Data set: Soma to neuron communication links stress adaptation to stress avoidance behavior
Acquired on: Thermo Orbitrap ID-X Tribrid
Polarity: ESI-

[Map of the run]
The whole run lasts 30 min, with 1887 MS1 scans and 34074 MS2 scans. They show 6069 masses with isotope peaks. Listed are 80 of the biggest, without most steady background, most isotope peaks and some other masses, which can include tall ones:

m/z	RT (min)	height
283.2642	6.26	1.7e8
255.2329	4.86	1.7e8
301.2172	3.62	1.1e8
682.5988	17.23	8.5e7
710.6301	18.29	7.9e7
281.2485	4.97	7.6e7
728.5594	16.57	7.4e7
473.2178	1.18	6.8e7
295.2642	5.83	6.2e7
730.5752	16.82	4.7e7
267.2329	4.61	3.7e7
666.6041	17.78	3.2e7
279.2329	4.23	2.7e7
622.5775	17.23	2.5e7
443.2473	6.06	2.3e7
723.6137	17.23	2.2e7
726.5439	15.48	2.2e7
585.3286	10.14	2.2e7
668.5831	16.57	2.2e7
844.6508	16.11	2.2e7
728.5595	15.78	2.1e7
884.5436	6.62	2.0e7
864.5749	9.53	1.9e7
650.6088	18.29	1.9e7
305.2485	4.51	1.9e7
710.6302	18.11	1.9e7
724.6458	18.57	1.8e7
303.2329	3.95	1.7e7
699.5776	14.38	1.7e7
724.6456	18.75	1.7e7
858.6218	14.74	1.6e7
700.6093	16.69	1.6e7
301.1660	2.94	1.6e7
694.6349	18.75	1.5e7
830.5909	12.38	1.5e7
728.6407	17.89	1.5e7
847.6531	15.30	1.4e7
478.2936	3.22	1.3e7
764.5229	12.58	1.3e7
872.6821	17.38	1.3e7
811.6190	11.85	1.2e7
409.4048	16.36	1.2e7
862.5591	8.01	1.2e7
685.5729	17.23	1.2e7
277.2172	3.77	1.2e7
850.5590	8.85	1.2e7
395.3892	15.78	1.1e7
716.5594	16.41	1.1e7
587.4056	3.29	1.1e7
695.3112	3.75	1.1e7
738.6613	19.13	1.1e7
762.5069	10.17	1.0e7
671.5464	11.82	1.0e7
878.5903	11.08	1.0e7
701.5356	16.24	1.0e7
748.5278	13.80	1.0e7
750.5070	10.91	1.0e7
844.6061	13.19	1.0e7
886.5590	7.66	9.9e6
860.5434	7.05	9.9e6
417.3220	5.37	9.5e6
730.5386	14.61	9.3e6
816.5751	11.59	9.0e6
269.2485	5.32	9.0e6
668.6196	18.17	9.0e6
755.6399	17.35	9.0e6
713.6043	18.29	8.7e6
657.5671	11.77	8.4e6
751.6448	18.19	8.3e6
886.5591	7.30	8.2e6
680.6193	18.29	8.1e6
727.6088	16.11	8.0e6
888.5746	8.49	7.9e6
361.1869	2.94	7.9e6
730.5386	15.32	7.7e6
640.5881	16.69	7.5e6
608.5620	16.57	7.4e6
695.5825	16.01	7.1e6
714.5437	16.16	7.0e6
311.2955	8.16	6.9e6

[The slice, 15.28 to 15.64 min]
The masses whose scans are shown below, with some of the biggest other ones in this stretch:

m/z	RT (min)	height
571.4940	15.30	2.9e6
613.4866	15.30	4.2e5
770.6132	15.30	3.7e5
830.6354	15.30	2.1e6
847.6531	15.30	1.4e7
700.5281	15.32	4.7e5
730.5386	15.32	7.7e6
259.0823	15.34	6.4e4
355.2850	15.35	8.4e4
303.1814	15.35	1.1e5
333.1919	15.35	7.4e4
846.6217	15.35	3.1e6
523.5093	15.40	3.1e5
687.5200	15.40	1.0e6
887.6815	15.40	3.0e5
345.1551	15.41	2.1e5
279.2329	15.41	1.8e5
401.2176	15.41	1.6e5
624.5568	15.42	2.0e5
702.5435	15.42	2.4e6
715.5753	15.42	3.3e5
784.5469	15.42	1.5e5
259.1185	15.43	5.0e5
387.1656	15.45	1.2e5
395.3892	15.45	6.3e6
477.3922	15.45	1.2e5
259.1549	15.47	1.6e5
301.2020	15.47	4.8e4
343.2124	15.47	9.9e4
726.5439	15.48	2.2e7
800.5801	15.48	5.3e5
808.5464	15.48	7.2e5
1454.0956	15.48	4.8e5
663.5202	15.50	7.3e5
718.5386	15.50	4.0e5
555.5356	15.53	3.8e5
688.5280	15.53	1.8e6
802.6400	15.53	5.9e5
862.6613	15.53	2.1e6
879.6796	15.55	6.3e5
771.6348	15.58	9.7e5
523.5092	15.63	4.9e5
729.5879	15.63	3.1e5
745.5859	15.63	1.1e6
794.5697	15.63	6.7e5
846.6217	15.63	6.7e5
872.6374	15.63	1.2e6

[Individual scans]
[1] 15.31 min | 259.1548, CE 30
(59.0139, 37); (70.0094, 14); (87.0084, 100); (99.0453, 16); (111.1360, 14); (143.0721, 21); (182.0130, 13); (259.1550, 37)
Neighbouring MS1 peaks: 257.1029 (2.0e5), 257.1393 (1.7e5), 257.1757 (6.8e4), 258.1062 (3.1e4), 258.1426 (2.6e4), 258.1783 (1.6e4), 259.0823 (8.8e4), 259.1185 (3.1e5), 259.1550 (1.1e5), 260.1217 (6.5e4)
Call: The ion is C13H23O5-.
Assigned peaks: m/z 59.0139 C2H3O2- | m/z 87.0084 C3H3O3- (C10H20O2 lost) | m/z 99.0453 C5H7O2- (C8H16O3 lost) | m/z 143.0721 C7H11O3- (C6H12O2 lost) | m/z 259.1550 precursor

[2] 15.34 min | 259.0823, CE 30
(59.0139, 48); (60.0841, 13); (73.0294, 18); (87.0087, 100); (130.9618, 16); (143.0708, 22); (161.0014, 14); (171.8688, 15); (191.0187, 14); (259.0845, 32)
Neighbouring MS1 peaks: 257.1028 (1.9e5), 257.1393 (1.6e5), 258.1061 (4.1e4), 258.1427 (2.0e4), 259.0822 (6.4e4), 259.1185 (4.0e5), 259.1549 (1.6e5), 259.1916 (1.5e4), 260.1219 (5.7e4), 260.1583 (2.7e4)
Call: The ion is C11H15O7-.
Assigned peaks: m/z 59.0139 C2H3O2- | m/z 73.0294 C3H5O2- (C8H10O5 lost) | m/z 87.0087 C3H3O3- (C8H12O4 lost) | m/z 143.0708 C7H11O3- (C4H4O4 lost) | m/z 259.0845 precursor

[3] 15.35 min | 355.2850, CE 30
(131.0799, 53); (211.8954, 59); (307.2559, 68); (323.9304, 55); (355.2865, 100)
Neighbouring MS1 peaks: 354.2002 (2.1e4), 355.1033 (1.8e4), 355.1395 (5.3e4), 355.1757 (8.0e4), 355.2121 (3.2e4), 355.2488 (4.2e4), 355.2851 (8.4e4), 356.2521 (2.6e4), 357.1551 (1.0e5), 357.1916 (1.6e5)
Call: Tentative composition C21H39O4-. Some main peaks are unassigned, so the spectrum may be mixed. The spectrum may be mixed.

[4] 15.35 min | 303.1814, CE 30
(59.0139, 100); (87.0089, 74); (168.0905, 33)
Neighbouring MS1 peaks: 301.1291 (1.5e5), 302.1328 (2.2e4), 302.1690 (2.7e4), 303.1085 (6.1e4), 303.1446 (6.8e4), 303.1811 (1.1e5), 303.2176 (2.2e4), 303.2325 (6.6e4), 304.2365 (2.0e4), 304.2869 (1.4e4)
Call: The ion is C15H27O6-. This scan alone may not settle the call. The spectrum may be mixed.
Assigned peaks: m/z 59.0139 C2H3O2- | m/z 87.0089 C3H3O3-

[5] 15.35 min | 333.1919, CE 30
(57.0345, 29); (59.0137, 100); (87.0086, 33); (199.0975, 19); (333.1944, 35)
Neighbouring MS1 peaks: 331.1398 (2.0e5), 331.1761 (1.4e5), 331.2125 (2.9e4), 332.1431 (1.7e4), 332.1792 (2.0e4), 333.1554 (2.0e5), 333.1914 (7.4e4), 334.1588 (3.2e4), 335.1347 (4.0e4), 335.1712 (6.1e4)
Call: Tentative composition C16H29O7-. This scan alone may not settle the call. The spectrum may be mixed.
Assigned peaks: m/z 57.0345 C3H5O- | m/z 59.0137 C2H3O2- | m/z 87.0086 C3H3O3- | m/z 199.0975 C10H15O4- (C6H14O3 lost) | m/z 333.1944 precursor

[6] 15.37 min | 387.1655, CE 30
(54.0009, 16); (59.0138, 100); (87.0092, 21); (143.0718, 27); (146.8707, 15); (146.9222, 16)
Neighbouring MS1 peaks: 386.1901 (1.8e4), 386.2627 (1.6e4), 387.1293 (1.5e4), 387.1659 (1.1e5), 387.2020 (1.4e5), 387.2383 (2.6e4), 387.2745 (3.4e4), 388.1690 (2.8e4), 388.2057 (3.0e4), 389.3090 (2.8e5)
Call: The ion is C18H27O9-.
Assigned peaks: m/z 59.0138 C2H3O2- | m/z 87.0092 C3H3O3- | m/z 143.0718 C7H11O3-

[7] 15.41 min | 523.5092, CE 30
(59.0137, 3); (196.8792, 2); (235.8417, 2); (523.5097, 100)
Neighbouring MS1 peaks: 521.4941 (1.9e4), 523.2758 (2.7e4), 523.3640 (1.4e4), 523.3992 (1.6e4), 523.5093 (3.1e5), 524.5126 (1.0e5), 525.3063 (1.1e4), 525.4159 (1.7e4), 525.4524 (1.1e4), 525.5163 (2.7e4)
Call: Tentative composition C34H67O3-.

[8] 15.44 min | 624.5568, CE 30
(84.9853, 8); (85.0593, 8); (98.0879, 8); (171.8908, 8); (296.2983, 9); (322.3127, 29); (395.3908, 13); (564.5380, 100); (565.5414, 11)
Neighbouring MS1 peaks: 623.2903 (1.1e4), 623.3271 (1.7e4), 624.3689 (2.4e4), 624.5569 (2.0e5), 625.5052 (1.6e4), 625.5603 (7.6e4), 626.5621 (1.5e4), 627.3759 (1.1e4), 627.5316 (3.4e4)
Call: The ion is C38H74NO5-.

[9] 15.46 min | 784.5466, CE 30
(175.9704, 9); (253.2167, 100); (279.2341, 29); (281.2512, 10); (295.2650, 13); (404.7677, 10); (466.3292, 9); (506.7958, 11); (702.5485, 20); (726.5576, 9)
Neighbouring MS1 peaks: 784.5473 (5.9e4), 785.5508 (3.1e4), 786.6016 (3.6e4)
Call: Tentative composition C43H79NO9P-. Another ion of the same compound would help confirm this.
Assigned peaks: m/z 253.2167 C16H29O2- | m/z 295.2650 C19H35O2- | m/z 466.3292 C23H49NO6P-

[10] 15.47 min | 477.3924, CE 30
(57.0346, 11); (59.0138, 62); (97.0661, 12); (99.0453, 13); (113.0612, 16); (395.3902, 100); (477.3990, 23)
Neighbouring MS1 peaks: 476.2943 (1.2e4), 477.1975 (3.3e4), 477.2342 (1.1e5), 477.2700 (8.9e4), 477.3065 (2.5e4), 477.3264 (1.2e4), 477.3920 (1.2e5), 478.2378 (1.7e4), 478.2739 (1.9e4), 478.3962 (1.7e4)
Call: No confident formula. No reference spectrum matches. The spectrum may be mixed.

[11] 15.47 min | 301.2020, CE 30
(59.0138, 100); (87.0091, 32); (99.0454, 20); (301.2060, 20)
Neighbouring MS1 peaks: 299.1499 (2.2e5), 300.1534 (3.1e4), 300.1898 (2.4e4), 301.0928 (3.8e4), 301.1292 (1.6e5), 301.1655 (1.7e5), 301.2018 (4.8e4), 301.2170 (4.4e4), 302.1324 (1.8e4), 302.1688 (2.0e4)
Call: Tentative composition C16H29O5-. The spectrum may be mixed.
Assigned peaks: m/z 59.0138 C2H3O2- | m/z 87.0091 C3H3O3- | m/z 99.0454 C5H7O2-

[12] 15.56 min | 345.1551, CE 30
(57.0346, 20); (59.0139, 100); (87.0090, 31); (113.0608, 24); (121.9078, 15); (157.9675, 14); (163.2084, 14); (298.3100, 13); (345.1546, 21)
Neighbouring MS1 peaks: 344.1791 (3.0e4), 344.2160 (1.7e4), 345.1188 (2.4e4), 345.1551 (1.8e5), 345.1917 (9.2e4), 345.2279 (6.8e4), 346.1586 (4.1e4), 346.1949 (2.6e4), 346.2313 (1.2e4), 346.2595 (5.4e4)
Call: The ion is C16H25O8-.
Assigned peaks: m/z 57.0346 C3H5O- | m/z 59.0139 C2H3O2- | m/z 87.0090 C3H3O3- | m/z 113.0608 C6H9O2- | m/z 345.1546 precursor

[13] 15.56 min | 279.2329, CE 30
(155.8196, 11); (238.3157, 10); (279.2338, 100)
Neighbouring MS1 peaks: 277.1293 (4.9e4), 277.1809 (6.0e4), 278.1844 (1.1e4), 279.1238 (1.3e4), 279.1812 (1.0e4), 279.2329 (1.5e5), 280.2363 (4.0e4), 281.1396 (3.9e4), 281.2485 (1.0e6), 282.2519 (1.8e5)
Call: Tentative composition C18H31O2-. This scan alone may not settle the call.

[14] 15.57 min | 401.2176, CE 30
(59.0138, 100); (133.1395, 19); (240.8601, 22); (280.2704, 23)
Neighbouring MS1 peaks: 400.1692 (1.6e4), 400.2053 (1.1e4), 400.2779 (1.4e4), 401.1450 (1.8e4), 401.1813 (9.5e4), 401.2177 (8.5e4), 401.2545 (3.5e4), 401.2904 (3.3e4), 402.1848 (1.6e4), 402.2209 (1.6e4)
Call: The ion is C20H33O8-.
Assigned peaks: m/z 59.0138 C2H3O2-

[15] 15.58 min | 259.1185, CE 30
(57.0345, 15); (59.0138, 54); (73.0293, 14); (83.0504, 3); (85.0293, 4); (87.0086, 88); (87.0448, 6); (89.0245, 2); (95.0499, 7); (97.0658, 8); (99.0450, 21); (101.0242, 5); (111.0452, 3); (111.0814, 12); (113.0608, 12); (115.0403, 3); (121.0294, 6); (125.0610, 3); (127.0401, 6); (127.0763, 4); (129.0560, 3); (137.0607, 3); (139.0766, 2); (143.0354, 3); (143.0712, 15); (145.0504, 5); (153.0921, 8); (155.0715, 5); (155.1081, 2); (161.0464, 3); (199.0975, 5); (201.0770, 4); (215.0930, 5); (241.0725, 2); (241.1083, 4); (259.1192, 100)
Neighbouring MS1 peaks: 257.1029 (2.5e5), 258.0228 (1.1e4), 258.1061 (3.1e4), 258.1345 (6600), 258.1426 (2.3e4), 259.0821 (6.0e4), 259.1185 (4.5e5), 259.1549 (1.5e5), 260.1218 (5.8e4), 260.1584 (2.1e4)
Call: The ion is C12H19O6-. May be an in-source fragment.
Assigned peaks: m/z 57.0345 C3H5O- | m/z 59.0138 C2H3O2- | m/z 73.0293 C3H5O2- (C9H14O4 lost) | m/z 85.0293 C4H5O2- (C8H14O4 lost) | m/z 87.0086 C3H3O3- (C9H16O3 lost) | m/z 87.0448 C4H7O2- (C8H12O4 lost) | m/z 95.0499 C6H7O- (C6H12O5 lost) | m/z 97.0658 C6H9O- (C6H10O5 lost) | m/z 99.0450 C5H7O2- (C7H12O4 lost) | m/z 101.0242 C4H5O3- (C8H14O3 lost) | m/z 111.0814 C7H11O- (C5H8O5 lost) | m/z 113.0608 C6H9O2- (C6H10O4 lost) | m/z 121.0294 C7H5O2- | m/z 127.0401 C6H7O3- (C6H12O3 lost) | m/z 127.0763 C7H11O2- (C5H8O4 lost) | m/z 143.0712 C7H11O3- (C5H8O3 lost) | m/z 145.0504 C6H9O4- (C6H10O2 lost) | m/z 153.0921 C9H13O2- (C3H6O4 lost) | m/z 155.0715 C8H11O3- (C4H8O3 lost) | m/z 199.0975 C10H15O4- (C2H4O2 lost) | m/z 201.0770 C9H13O5- (C3H6O lost) | m/z 215.0930 C10H15O5- (C2H4O lost) | m/z 241.1083 C12H17O5- (H2O lost) | m/z 259.1192 precursor

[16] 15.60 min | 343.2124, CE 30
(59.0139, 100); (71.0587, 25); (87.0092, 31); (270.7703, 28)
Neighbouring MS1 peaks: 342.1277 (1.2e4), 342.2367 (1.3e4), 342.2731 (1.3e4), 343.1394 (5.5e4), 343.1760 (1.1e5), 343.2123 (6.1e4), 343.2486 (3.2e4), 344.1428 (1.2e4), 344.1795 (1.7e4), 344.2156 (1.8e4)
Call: The ion is C18H31O6-.
Assigned peaks: m/z 59.0139 C2H3O2- | m/z 87.0092 C3H3O3-

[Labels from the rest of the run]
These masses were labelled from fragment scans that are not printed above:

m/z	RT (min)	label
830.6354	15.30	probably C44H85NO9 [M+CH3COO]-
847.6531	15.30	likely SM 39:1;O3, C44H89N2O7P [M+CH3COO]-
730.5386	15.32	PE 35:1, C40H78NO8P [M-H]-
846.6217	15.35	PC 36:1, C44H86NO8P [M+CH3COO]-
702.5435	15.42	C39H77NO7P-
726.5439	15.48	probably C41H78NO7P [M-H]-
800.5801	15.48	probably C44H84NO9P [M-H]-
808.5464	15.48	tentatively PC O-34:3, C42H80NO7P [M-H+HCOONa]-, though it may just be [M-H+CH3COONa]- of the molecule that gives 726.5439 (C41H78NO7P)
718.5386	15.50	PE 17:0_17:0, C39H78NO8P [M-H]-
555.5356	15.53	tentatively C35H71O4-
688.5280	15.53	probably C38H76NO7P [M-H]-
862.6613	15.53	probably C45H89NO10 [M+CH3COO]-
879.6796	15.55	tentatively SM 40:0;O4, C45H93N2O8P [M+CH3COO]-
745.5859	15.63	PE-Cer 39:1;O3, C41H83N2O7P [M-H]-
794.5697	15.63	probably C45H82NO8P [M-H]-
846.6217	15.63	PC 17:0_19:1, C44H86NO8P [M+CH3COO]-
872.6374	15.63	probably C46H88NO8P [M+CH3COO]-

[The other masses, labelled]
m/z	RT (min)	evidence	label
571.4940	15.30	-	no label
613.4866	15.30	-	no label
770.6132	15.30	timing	probably [M-H]- of the molecule that gives 830.6354 (C44H85NO9)
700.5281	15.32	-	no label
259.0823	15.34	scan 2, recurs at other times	C11H15O7- (perhaps background, or a peak's tail)
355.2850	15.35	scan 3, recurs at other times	tentatively C21H39O4- (the spectrum may be mixed) (perhaps background, or a peak's tail)
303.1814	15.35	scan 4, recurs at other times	probably C15H27O6- (the spectrum may be mixed) (perhaps background, or a peak's tail)
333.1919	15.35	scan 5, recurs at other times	tentatively C16H29O7- (the spectrum may be mixed) (perhaps background, or a peak's tail)
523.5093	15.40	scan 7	tentatively C34H67O3-
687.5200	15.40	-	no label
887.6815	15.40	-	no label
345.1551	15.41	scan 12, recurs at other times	C16H25O8- (perhaps background, or a peak's tail)
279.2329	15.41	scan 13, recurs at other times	tentatively C18H31O2- (perhaps background, or a peak's tail)
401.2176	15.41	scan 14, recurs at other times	C20H33O8- (perhaps background, or a peak's tail)
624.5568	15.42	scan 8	probably C38H74NO5-
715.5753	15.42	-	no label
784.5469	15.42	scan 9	tentatively C43H79NO9P-
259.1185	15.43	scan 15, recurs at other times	C12H19O6- (perhaps background, or a peak's tail)
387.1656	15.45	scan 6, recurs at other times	C18H27O9- (perhaps background, or a peak's tail)
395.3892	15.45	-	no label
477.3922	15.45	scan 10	no label
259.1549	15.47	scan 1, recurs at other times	C13H23O5- (perhaps background, or a peak's tail)
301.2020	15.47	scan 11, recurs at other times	tentatively C16H29O5- (the spectrum may be mixed) (perhaps background, or a peak's tail)
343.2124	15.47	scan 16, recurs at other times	C18H31O6- (perhaps background, or a peak's tail)
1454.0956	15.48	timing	probably [2M-H]- of the molecule that gives 726.5439 (C41H78NO7P)
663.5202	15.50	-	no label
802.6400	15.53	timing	probably [M-H]- of the molecule that gives 862.6613 (C45H89NO10)
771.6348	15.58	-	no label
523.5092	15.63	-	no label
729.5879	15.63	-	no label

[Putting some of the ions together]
- At 15.30 min, 2 masses probably come from one molecule, C44H85NO9: 830.6354 [M+CH3COO]- and 770.6132 [M-H]-.
- At 15.48 min, 2 masses probably come from one molecule, C41H78NO7P: 726.5439 [M-H]- and 1454.0956 [2M-H]-.
- At 15.53 min, 2 masses probably come from one molecule, C45H89NO10: 862.6613 [M+CH3COO]- and 802.6400 [M-H]-.